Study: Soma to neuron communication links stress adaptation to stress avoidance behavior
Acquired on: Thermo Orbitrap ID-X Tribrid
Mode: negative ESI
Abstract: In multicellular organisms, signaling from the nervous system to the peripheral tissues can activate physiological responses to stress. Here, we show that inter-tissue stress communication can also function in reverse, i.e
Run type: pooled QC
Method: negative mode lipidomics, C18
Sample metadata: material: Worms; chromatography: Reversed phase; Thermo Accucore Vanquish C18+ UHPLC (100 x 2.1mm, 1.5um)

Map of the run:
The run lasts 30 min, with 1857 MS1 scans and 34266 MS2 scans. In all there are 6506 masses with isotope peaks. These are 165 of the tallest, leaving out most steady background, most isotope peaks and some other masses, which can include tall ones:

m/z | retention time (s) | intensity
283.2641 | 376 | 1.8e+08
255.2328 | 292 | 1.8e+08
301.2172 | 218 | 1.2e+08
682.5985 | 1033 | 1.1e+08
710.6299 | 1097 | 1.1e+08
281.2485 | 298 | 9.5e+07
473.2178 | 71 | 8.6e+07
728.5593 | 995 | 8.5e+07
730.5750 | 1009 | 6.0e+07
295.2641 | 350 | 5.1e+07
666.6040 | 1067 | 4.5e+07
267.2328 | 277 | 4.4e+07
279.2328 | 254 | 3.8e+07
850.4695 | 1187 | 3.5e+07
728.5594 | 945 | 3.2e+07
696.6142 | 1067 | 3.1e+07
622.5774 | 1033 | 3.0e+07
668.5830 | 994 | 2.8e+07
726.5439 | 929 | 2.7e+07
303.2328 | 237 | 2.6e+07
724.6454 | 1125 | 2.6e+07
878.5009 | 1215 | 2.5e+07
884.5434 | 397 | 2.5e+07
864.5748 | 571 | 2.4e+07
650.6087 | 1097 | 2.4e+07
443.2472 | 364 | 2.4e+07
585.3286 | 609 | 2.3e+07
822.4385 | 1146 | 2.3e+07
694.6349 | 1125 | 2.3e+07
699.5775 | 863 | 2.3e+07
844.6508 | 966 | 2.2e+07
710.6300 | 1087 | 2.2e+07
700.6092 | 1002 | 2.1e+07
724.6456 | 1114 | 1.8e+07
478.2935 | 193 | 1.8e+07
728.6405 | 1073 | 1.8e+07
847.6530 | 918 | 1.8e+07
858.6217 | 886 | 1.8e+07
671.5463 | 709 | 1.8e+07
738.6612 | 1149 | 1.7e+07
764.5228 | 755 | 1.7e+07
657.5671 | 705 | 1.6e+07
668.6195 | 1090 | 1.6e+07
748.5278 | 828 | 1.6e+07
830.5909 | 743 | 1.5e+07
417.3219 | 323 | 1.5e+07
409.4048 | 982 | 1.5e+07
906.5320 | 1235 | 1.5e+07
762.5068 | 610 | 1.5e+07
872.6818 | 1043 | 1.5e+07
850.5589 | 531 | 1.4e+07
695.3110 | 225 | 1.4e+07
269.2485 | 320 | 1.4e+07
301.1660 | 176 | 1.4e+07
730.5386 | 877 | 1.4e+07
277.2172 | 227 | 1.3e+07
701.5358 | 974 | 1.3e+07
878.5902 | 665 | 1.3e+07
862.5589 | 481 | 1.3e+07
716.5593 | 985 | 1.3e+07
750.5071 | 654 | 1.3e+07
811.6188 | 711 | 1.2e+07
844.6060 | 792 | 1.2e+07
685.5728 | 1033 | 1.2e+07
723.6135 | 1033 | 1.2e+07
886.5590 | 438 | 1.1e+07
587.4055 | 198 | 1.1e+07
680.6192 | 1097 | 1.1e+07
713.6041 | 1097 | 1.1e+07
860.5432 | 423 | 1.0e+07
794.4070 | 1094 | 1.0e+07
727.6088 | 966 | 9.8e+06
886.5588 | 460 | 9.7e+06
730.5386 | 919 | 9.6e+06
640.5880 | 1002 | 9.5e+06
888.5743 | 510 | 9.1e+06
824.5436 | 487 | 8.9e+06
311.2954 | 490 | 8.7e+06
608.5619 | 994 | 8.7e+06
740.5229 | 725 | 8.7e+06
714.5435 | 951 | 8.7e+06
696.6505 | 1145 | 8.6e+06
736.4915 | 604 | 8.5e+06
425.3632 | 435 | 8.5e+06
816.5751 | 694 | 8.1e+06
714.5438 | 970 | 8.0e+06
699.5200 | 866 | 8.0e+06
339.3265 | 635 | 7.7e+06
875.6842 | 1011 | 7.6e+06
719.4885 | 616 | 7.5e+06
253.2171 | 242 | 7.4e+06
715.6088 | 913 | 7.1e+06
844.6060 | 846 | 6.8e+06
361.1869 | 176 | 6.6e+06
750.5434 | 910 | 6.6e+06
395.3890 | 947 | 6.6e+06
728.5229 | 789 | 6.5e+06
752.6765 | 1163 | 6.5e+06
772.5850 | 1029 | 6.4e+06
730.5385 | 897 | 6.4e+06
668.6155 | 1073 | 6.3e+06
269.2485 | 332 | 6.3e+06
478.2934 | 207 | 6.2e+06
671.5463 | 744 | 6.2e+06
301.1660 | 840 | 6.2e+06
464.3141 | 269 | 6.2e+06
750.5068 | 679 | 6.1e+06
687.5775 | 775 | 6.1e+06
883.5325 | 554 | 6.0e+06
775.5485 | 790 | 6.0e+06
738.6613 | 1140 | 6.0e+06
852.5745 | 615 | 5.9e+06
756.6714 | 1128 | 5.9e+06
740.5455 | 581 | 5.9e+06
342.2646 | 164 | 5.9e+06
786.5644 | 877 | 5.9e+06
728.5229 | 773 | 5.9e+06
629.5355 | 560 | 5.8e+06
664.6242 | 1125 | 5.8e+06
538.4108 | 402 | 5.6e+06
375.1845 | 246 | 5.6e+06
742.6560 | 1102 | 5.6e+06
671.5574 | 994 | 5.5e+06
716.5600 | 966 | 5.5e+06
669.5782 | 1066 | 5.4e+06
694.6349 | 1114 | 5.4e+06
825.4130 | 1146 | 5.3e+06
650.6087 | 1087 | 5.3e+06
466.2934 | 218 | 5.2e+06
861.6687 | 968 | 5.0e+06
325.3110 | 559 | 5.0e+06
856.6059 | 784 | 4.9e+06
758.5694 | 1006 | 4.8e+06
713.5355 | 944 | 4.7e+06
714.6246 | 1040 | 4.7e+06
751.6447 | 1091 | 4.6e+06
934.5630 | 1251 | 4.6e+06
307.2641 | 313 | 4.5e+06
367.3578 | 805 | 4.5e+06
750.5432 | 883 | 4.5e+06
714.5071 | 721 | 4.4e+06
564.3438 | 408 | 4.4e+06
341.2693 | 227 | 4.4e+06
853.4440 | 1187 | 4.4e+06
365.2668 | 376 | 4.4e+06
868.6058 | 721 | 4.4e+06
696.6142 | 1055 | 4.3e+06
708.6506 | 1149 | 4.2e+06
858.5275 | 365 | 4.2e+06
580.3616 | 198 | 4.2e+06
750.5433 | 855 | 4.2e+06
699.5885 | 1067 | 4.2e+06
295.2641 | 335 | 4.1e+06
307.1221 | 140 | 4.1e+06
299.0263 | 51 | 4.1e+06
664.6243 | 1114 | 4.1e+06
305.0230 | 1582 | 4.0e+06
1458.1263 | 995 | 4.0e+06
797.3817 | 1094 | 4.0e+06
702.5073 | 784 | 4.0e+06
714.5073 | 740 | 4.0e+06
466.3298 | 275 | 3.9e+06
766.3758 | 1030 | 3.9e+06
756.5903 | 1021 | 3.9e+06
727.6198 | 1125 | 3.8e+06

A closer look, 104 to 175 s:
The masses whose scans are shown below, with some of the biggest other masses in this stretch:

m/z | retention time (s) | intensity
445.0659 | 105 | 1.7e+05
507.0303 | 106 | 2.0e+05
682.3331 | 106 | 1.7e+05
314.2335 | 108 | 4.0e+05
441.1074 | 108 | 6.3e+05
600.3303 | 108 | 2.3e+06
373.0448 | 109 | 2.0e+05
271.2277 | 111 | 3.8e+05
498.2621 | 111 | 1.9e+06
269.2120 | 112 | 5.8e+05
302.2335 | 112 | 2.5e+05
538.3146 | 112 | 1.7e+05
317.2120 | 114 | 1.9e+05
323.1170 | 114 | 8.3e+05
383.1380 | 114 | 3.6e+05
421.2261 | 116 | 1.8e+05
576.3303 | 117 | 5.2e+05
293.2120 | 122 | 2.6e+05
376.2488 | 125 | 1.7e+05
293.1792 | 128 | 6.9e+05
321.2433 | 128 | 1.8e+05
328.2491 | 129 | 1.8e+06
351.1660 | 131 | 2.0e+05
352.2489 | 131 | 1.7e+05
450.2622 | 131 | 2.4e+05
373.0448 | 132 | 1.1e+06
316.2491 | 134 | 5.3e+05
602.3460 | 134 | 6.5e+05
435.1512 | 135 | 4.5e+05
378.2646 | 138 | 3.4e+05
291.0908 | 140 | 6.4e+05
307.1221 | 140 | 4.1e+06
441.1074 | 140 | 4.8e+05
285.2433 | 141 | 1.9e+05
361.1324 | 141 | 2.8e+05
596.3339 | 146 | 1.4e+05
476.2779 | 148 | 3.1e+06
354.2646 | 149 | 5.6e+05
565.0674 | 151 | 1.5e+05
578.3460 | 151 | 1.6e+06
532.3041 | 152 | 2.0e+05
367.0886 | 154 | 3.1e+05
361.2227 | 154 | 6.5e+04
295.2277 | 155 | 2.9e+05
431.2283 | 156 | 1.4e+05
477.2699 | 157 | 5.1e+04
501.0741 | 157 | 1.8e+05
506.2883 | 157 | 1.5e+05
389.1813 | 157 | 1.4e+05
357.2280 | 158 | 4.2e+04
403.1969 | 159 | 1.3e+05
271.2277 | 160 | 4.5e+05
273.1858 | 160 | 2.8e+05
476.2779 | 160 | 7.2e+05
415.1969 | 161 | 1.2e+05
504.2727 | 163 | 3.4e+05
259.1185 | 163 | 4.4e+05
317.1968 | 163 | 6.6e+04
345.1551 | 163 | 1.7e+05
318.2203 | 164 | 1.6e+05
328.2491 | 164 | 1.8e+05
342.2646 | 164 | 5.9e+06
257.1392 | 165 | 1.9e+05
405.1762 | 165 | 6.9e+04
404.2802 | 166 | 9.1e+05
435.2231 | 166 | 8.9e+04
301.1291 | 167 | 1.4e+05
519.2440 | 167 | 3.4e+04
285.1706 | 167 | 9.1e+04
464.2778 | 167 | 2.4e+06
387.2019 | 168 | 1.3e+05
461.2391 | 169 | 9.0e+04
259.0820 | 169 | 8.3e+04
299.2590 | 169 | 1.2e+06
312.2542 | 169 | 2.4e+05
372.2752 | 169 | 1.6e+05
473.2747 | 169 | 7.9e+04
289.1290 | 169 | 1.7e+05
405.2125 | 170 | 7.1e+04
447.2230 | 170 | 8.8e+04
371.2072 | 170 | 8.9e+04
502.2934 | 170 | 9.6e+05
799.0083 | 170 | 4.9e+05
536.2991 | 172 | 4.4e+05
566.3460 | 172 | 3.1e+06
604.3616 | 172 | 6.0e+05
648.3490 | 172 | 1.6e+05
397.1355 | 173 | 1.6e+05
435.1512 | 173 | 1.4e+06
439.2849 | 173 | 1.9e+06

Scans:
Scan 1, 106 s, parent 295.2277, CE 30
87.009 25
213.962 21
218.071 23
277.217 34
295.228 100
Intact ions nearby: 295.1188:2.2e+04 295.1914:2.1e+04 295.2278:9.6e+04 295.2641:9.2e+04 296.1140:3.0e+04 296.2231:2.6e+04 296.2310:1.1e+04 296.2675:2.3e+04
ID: Ion C18H31O3-, likely [M-H]- of C18H32O3; structure open. The spectrum may be mixed.
Assigned peaks:
- 295.228 C18H31O3- (precursor)
- 277.217 C18H29O2- (H2O lost)
- 87.009 C3H3O3-

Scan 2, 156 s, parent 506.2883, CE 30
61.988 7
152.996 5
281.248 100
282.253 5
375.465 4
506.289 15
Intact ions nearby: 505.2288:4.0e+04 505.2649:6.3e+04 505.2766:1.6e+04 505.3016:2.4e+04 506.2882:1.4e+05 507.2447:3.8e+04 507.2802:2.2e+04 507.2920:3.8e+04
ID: Ion C24H45NO8P-, likely [M-H]- of C24H46NO8P; structure open.
Assigned peaks:
- 506.289 C24H45NO8P- (precursor)
- 281.248 C18H33O2-
- 152.996 C3H6O5P-
Ranked candidates for C24H46NO8P [M-H]-:
- CCCCCCCCC=CCCCCCCCC(=O)OCC(O)COP(=O)(O)OCCNC=O (in silico): 7%
- CCCCCCCCC=CCCCCCCCC(=O)OCC(C)OP(=O)(O)OCC(N)C(=O)O: 4%
- not listed: 89%

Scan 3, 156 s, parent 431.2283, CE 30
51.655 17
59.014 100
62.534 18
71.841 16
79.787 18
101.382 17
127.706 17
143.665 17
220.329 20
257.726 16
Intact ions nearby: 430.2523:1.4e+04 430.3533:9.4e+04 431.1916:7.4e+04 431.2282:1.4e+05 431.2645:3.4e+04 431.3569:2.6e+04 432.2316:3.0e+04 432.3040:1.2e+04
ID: The ion is C21H35O9-. This scan alone may not settle the call. Some main peaks are unassigned, so the spectrum may be mixed. The spectrum may be mixed.

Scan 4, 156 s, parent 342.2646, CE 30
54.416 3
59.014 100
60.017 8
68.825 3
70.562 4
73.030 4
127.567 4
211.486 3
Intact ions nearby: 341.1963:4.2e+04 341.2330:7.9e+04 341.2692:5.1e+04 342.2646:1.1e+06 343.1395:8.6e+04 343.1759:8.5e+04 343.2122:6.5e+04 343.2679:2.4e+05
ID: The ion is C19H36NO4-.
Assigned peaks:
- 59.014 C2H3O2-

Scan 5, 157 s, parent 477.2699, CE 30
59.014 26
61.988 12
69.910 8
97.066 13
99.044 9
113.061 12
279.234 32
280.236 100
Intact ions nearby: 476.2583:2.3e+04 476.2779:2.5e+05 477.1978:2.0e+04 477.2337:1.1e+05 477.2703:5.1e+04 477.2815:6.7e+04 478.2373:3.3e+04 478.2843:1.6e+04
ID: Tentative composition C23H41O10-. This ion alone may not settle the call. Some main peaks are unassigned, so the spectrum may be mixed. The spectrum may be mixed.

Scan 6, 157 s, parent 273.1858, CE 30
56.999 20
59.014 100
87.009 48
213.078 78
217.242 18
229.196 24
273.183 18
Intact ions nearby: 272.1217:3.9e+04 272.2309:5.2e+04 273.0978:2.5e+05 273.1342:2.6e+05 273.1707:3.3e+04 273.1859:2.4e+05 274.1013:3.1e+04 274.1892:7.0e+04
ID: No annotation. The spectrum may be mixed.

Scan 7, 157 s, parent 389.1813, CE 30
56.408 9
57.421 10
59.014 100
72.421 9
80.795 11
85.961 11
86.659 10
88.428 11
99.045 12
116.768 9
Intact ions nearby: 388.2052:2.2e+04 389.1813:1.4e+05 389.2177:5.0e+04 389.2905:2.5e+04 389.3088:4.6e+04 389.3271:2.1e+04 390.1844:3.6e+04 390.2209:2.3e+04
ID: The ion is C18H29O9-. The spectrum may be mixed.
Assigned peaks:
- 99.045 C5H7O2-
- 59.014 C2H3O2-

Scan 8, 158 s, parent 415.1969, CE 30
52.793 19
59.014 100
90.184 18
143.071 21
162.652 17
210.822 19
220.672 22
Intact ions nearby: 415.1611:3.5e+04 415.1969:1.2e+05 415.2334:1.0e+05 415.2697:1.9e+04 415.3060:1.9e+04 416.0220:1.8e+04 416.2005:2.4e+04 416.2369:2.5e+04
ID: Tentative composition C20H31O9-. The spectrum may be mixed.
Assigned peaks:
- 143.071 C7H11O3-
- 59.014 C2H3O2-

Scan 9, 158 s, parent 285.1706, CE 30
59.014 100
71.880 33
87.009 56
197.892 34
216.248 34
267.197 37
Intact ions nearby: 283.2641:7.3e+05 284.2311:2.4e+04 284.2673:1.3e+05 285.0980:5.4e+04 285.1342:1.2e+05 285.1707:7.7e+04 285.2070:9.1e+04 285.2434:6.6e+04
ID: Tentative composition C15H25O5-. This scan alone may not settle the call. The spectrum may be mixed.
Assigned peaks:
- 87.009 C3H3O3-
- 59.014 C2H3O2-

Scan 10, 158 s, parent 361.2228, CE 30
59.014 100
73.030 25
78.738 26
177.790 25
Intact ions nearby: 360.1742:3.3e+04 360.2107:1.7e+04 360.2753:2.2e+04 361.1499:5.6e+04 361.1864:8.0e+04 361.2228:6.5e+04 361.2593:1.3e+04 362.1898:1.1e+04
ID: The ion is C18H33O7-. The spectrum may be mixed.
Assigned peaks:
- 73.030 C3H5O2-
- 59.014 C2H3O2-

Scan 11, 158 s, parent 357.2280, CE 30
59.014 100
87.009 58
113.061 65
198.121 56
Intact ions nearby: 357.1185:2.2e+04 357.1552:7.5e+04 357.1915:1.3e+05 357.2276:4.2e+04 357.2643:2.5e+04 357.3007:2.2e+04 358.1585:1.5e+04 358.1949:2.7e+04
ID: Tentative composition C19H33O6-. The spectrum may be mixed.
Assigned peaks:
- 113.061 C6H9O2-
- 87.009 C3H3O3-
- 59.014 C2H3O2-

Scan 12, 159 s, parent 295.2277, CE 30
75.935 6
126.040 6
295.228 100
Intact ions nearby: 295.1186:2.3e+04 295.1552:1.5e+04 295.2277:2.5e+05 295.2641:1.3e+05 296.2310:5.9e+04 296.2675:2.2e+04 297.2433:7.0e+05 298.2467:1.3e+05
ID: Tentative composition C18H31O3-. This scan alone may not settle the call.

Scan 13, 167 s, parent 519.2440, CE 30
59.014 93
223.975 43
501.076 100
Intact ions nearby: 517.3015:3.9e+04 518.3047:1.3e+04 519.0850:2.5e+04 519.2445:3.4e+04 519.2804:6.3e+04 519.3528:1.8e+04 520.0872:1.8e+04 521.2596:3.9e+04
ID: Tentative composition C24H39O12-. This ion alone may not settle the call. Some main peaks are unassigned, so the spectrum may be mixed. The spectrum may be mixed.

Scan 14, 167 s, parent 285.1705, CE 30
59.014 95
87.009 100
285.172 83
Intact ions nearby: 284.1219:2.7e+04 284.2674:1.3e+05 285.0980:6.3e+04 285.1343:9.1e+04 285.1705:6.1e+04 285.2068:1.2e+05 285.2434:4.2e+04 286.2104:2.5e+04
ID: The ion is C15H25O5-.
Assigned peaks:
- 285.172 C15H25O5- (precursor)
- 87.009 C3H3O3-
- 59.014 C2H3O2-

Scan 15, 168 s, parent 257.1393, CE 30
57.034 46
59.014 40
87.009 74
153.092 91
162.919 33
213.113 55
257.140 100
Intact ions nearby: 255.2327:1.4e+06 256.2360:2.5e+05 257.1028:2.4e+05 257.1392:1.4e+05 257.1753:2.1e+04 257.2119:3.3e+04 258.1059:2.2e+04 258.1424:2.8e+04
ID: The ion is C13H21O5-.
Assigned peaks:
- 257.140 C13H21O5- (precursor)
- 213.113 C11H17O4- (C2H4O lost)
- 153.092 C9H13O2-
- 87.009 C3H3O3-
- 59.014 C2H3O2-
- 57.034 C3H5O-

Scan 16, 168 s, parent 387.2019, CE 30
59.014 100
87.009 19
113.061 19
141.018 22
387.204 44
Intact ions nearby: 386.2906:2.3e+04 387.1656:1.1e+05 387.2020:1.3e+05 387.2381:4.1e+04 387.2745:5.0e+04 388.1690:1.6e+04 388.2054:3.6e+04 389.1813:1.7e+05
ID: Tentative composition C19H31O8-. The spectrum may be mixed.
Assigned peaks:
- 387.204 C19H31O8- (precursor)
- 113.061 C6H9O2-
- 87.009 C3H3O3-
- 59.014 C2H3O2-

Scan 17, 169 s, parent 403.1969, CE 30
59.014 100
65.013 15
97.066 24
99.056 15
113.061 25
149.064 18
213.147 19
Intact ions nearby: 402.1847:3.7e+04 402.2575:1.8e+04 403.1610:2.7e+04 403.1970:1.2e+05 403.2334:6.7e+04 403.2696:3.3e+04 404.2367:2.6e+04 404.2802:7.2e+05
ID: The ion is C19H31O9-.
Assigned peaks:
- 113.061 C6H9O2-
- 97.066 C6H9O-
- 59.014 C2H3O2-

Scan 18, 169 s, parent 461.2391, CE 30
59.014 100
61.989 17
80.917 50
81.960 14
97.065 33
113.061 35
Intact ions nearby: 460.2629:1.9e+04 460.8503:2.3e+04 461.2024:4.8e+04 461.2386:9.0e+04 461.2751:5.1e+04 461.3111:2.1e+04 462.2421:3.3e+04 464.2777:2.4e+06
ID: The ion is C22H37O10-. This scan alone may not settle the call. The spectrum may be mixed.
Assigned peaks:
- 113.061 C6H9O2-
- 97.065 C6H9O-
- 59.014 C2H3O2-

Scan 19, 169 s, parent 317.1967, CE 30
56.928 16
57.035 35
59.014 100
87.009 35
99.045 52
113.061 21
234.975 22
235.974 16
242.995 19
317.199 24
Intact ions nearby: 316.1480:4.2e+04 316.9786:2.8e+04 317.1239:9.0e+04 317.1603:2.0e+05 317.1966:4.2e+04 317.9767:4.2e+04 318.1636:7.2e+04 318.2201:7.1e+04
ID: The ion is C16H29O6-.
Assigned peaks:
- 317.199 C16H29O6- (precursor)
- 113.061 C6H9O2-
- 99.045 C5H7O2-
- 87.009 C3H3O3-
- 59.014 C2H3O2-
- 57.035 C3H5O-

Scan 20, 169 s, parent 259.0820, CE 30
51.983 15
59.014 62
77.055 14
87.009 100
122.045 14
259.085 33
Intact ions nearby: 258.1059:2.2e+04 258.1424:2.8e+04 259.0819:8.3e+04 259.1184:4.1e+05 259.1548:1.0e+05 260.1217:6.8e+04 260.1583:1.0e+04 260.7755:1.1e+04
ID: Ion C11H15O7-, likely [M-H]- of C11H16O7; structure open. The spectrum may be mixed.
Assigned peaks:
- 259.085 C11H15O7- (precursor)
- 87.009 C3H3O3-
- 59.014 C2H3O2-
Ranked candidates for C11H16O7 [M-H]-:
- CC(=O)OC1C(C)OC(O)(C(C)=O)C1(O)C(C)=O: 9%
- CC(=O)C1(O)OC(C)C(O)(C(C)=O)C1(O)C(C)=O: 4%
- not listed: 87%

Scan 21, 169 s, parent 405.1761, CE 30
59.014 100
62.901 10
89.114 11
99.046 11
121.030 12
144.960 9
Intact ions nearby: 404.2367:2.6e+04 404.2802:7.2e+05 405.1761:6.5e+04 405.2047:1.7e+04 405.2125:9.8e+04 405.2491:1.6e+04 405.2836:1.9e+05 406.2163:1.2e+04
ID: Tentative composition C18H29O10-. The spectrum may be mixed.
Assigned peaks:
- 121.030 C7H5O2-
- 99.046 C5H7O2-
- 59.014 C2H3O2-

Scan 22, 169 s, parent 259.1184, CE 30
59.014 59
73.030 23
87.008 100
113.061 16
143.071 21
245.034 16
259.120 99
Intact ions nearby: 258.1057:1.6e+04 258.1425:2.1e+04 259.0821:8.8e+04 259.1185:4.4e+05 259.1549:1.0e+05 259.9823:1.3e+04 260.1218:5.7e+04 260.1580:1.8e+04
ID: The ion is C12H19O6-.
Assigned peaks:
- 259.120 C12H19O6- (precursor)
- 143.071 C7H11O3-
- 113.061 C6H9O2-
- 87.008 C3H3O3-
- 73.030 C3H5O2-
- 59.014 C2H3O2-

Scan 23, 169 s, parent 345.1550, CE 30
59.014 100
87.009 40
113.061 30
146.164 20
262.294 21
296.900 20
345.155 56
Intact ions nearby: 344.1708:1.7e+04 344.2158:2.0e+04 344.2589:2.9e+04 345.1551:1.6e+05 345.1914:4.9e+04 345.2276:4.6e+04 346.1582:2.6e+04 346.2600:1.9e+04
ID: The ion is C16H25O8-.
Assigned peaks:
- 345.155 C16H25O8- (precursor)
- 113.061 C6H9O2-
- 87.009 C3H3O3-
- 59.014 C2H3O2-

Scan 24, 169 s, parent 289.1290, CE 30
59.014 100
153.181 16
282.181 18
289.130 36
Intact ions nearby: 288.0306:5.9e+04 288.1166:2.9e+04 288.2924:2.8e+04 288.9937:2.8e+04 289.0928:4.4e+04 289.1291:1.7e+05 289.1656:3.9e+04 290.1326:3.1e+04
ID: Tentative composition C13H21O7-.
Assigned peaks:
- 289.130 C13H21O7- (precursor)
- 59.014 C2H3O2-

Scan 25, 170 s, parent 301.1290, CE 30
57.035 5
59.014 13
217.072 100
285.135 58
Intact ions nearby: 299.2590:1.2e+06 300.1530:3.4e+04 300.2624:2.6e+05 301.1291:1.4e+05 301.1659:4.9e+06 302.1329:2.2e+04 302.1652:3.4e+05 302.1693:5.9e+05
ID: Tentative composition C14H21O7-. This scan alone may not settle the call. The spectrum may be mixed.
Assigned peaks:
- 217.072 C9H13O6- (C5H8O lost)
- 59.014 C2H3O2-
- 57.035 C3H5O-

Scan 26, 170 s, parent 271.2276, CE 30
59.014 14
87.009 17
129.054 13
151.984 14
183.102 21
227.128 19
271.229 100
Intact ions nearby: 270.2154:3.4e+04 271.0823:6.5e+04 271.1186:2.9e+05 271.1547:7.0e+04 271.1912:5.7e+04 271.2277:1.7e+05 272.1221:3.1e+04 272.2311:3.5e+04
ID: The ion is C16H31O3-. This scan alone may not settle the call. The spectrum may be mixed.

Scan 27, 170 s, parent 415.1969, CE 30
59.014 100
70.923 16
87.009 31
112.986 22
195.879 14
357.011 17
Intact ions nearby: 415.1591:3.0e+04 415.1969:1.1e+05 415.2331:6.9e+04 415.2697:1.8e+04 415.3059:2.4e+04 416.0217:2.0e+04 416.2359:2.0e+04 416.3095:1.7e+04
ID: The ion is C20H31O9-. This scan alone may not settle the call. The spectrum may be mixed.
Assigned peaks:
- 87.009 C3H3O3-
- 59.014 C2H3O2-

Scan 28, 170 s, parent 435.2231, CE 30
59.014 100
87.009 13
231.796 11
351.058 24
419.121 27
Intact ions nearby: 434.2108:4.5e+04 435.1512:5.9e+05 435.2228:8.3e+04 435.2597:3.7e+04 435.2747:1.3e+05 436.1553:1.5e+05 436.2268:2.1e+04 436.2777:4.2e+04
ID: Tentative composition C20H35O10-. The spectrum may be mixed.
Assigned peaks:
- 87.009 C3H3O3-
- 59.014 C2H3O2-

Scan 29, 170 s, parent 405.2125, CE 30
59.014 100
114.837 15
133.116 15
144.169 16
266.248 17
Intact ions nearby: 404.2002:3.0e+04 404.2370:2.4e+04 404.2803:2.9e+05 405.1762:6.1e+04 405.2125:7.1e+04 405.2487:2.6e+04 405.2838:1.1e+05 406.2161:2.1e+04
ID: Tentative composition C19H33O9-. The spectrum may be mixed.
Assigned peaks:
- 59.014 C2H3O2-

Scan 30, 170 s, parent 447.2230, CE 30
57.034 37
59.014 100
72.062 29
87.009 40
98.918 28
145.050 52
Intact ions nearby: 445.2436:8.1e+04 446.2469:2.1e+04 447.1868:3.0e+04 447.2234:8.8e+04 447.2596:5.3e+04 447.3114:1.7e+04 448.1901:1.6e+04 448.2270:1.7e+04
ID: The ion is C21H35O10-.
Assigned peaks:
- 145.050 C6H9O4-
- 87.009 C3H3O3-
- 59.014 C2H3O2-
- 57.034 C3H5O-

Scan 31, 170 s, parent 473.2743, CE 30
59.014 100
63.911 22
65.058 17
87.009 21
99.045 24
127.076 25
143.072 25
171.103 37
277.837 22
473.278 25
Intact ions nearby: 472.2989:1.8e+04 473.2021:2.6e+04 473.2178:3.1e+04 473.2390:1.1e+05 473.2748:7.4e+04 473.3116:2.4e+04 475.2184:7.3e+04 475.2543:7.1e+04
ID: Tentative composition C24H41O9-. This ion alone may not settle the call. The spectrum may be mixed.
Assigned peaks:
- 473.278 C24H41O9- (precursor)
- 171.103 C9H15O3-
- 127.076 C7H11O2-
- 99.045 C5H7O2-
- 87.009 C3H3O3-
- 59.014 C2H3O2-

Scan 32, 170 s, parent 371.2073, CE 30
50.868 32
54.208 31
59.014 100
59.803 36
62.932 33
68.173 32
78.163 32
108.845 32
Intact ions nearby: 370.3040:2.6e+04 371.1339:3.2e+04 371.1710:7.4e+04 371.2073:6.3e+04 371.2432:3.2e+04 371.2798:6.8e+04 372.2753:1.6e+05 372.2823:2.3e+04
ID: Tentative composition C19H31O7-. Some main peaks are unassigned, so the spectrum may be mixed. The spectrum may be mixed.

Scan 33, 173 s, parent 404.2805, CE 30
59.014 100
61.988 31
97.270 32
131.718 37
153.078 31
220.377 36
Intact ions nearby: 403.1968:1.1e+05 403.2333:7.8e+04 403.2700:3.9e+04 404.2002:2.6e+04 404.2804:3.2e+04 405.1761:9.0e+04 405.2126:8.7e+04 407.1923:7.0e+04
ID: Tentative composition C24H38NO4-. This scan alone may not settle the call.

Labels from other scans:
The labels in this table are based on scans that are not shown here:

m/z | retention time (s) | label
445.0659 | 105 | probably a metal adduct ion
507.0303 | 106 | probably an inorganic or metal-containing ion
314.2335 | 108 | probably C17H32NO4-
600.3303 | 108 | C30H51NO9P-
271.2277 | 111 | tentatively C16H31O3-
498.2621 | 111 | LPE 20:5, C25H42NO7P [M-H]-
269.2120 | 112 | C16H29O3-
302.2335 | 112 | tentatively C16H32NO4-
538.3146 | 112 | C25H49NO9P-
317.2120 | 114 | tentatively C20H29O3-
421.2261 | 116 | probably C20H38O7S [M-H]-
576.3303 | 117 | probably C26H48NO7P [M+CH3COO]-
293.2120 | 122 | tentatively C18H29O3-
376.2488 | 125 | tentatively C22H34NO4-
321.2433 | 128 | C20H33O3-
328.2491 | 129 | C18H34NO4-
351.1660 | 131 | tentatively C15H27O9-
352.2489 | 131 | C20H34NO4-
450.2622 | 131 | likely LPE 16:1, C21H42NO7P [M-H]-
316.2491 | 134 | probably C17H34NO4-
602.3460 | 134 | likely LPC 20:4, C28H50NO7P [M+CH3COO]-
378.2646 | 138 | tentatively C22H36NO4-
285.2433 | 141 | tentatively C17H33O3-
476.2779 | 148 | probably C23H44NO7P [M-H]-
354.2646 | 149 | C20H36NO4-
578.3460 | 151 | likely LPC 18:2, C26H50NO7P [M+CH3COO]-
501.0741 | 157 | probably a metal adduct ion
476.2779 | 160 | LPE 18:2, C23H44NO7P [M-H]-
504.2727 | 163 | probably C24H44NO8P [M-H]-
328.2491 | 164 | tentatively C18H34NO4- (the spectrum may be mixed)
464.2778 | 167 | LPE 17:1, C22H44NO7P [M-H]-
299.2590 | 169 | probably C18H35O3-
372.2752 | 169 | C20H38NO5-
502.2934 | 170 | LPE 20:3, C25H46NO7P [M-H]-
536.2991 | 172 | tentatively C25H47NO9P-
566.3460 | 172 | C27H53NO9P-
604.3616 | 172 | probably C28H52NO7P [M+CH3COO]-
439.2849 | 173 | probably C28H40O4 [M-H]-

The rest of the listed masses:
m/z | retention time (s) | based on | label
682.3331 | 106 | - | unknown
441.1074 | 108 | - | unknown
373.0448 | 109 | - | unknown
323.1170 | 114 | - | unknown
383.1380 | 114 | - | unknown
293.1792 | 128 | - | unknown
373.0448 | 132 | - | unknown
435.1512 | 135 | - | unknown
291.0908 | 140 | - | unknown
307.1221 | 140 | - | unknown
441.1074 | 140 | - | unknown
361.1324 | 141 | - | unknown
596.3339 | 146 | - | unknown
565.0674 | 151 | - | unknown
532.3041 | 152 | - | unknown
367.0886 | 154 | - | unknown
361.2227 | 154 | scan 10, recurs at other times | C18H33O7- (the spectrum may be mixed) (perhaps background, or a peak's tail)
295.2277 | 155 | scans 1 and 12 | probably C18H32O3 [M-H]- (the spectrum may be mixed)
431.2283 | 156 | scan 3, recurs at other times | probably C21H35O9- (the spectrum may be mixed) (perhaps background, or a peak's tail)
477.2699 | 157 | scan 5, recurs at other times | tentatively C23H41O10- (the spectrum may be mixed) (perhaps background, or a peak's tail)
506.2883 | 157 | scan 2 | probably C24H46NO8P [M-H]-
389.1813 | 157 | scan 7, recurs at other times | C18H29O9- (the spectrum may be mixed) (perhaps background, or a peak's tail)
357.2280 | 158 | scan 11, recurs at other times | tentatively C19H33O6- (the spectrum may be mixed) (perhaps background, or a peak's tail)
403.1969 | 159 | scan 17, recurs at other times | C19H31O9- (perhaps background, or a peak's tail)
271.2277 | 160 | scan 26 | probably C16H31O3- (the spectrum may be mixed)
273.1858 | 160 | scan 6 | unknown
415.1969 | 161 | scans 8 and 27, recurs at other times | tentatively C20H31O9- (the spectrum may be mixed) (perhaps background, or a peak's tail)
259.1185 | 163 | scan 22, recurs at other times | C12H19O6- (perhaps background, or a peak's tail)
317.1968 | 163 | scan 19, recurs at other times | C16H29O6- (perhaps background, or a peak's tail)
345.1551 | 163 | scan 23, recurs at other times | C16H25O8- (perhaps background, or a peak's tail)
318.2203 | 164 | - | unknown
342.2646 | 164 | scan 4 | C19H36NO4-
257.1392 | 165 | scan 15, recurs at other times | C13H21O5- (perhaps background, or a peak's tail)
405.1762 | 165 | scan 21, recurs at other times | tentatively C18H29O10- (the spectrum may be mixed) (perhaps background, or a peak's tail)
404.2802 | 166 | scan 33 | tentatively C24H38NO4-
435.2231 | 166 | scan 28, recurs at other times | tentatively C20H35O10- (the spectrum may be mixed) (perhaps background, or a peak's tail)
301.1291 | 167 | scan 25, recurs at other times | tentatively C14H21O7- (the spectrum may be mixed) (perhaps background, or a peak's tail)
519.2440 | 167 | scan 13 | tentatively C24H39O12- (the spectrum may be mixed)
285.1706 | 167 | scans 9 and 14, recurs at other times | tentatively C15H25O5- (the spectrum may be mixed) (perhaps background, or a peak's tail)
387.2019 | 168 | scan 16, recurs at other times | tentatively C19H31O8- (the spectrum may be mixed) (perhaps background, or a peak's tail)
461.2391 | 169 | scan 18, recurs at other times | probably C22H37O10- (the spectrum may be mixed) (perhaps background, or a peak's tail)
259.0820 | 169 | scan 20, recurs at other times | probably C11H16O7 [M-H]- (the spectrum may be mixed) (perhaps background, or a peak's tail)
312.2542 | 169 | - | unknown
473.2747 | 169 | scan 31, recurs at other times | tentatively C24H41O9- (the spectrum may be mixed) (perhaps background, or a peak's tail)
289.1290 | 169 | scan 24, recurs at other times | tentatively C13H21O7- (perhaps background, or a peak's tail)
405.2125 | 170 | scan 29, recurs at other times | tentatively C19H33O9- (the spectrum may be mixed) (perhaps background, or a peak's tail)
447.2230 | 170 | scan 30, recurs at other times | C21H35O10- (perhaps background, or a peak's tail)
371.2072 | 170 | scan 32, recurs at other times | tentatively C19H31O7- (the spectrum may be mixed) (perhaps background, or a peak's tail)
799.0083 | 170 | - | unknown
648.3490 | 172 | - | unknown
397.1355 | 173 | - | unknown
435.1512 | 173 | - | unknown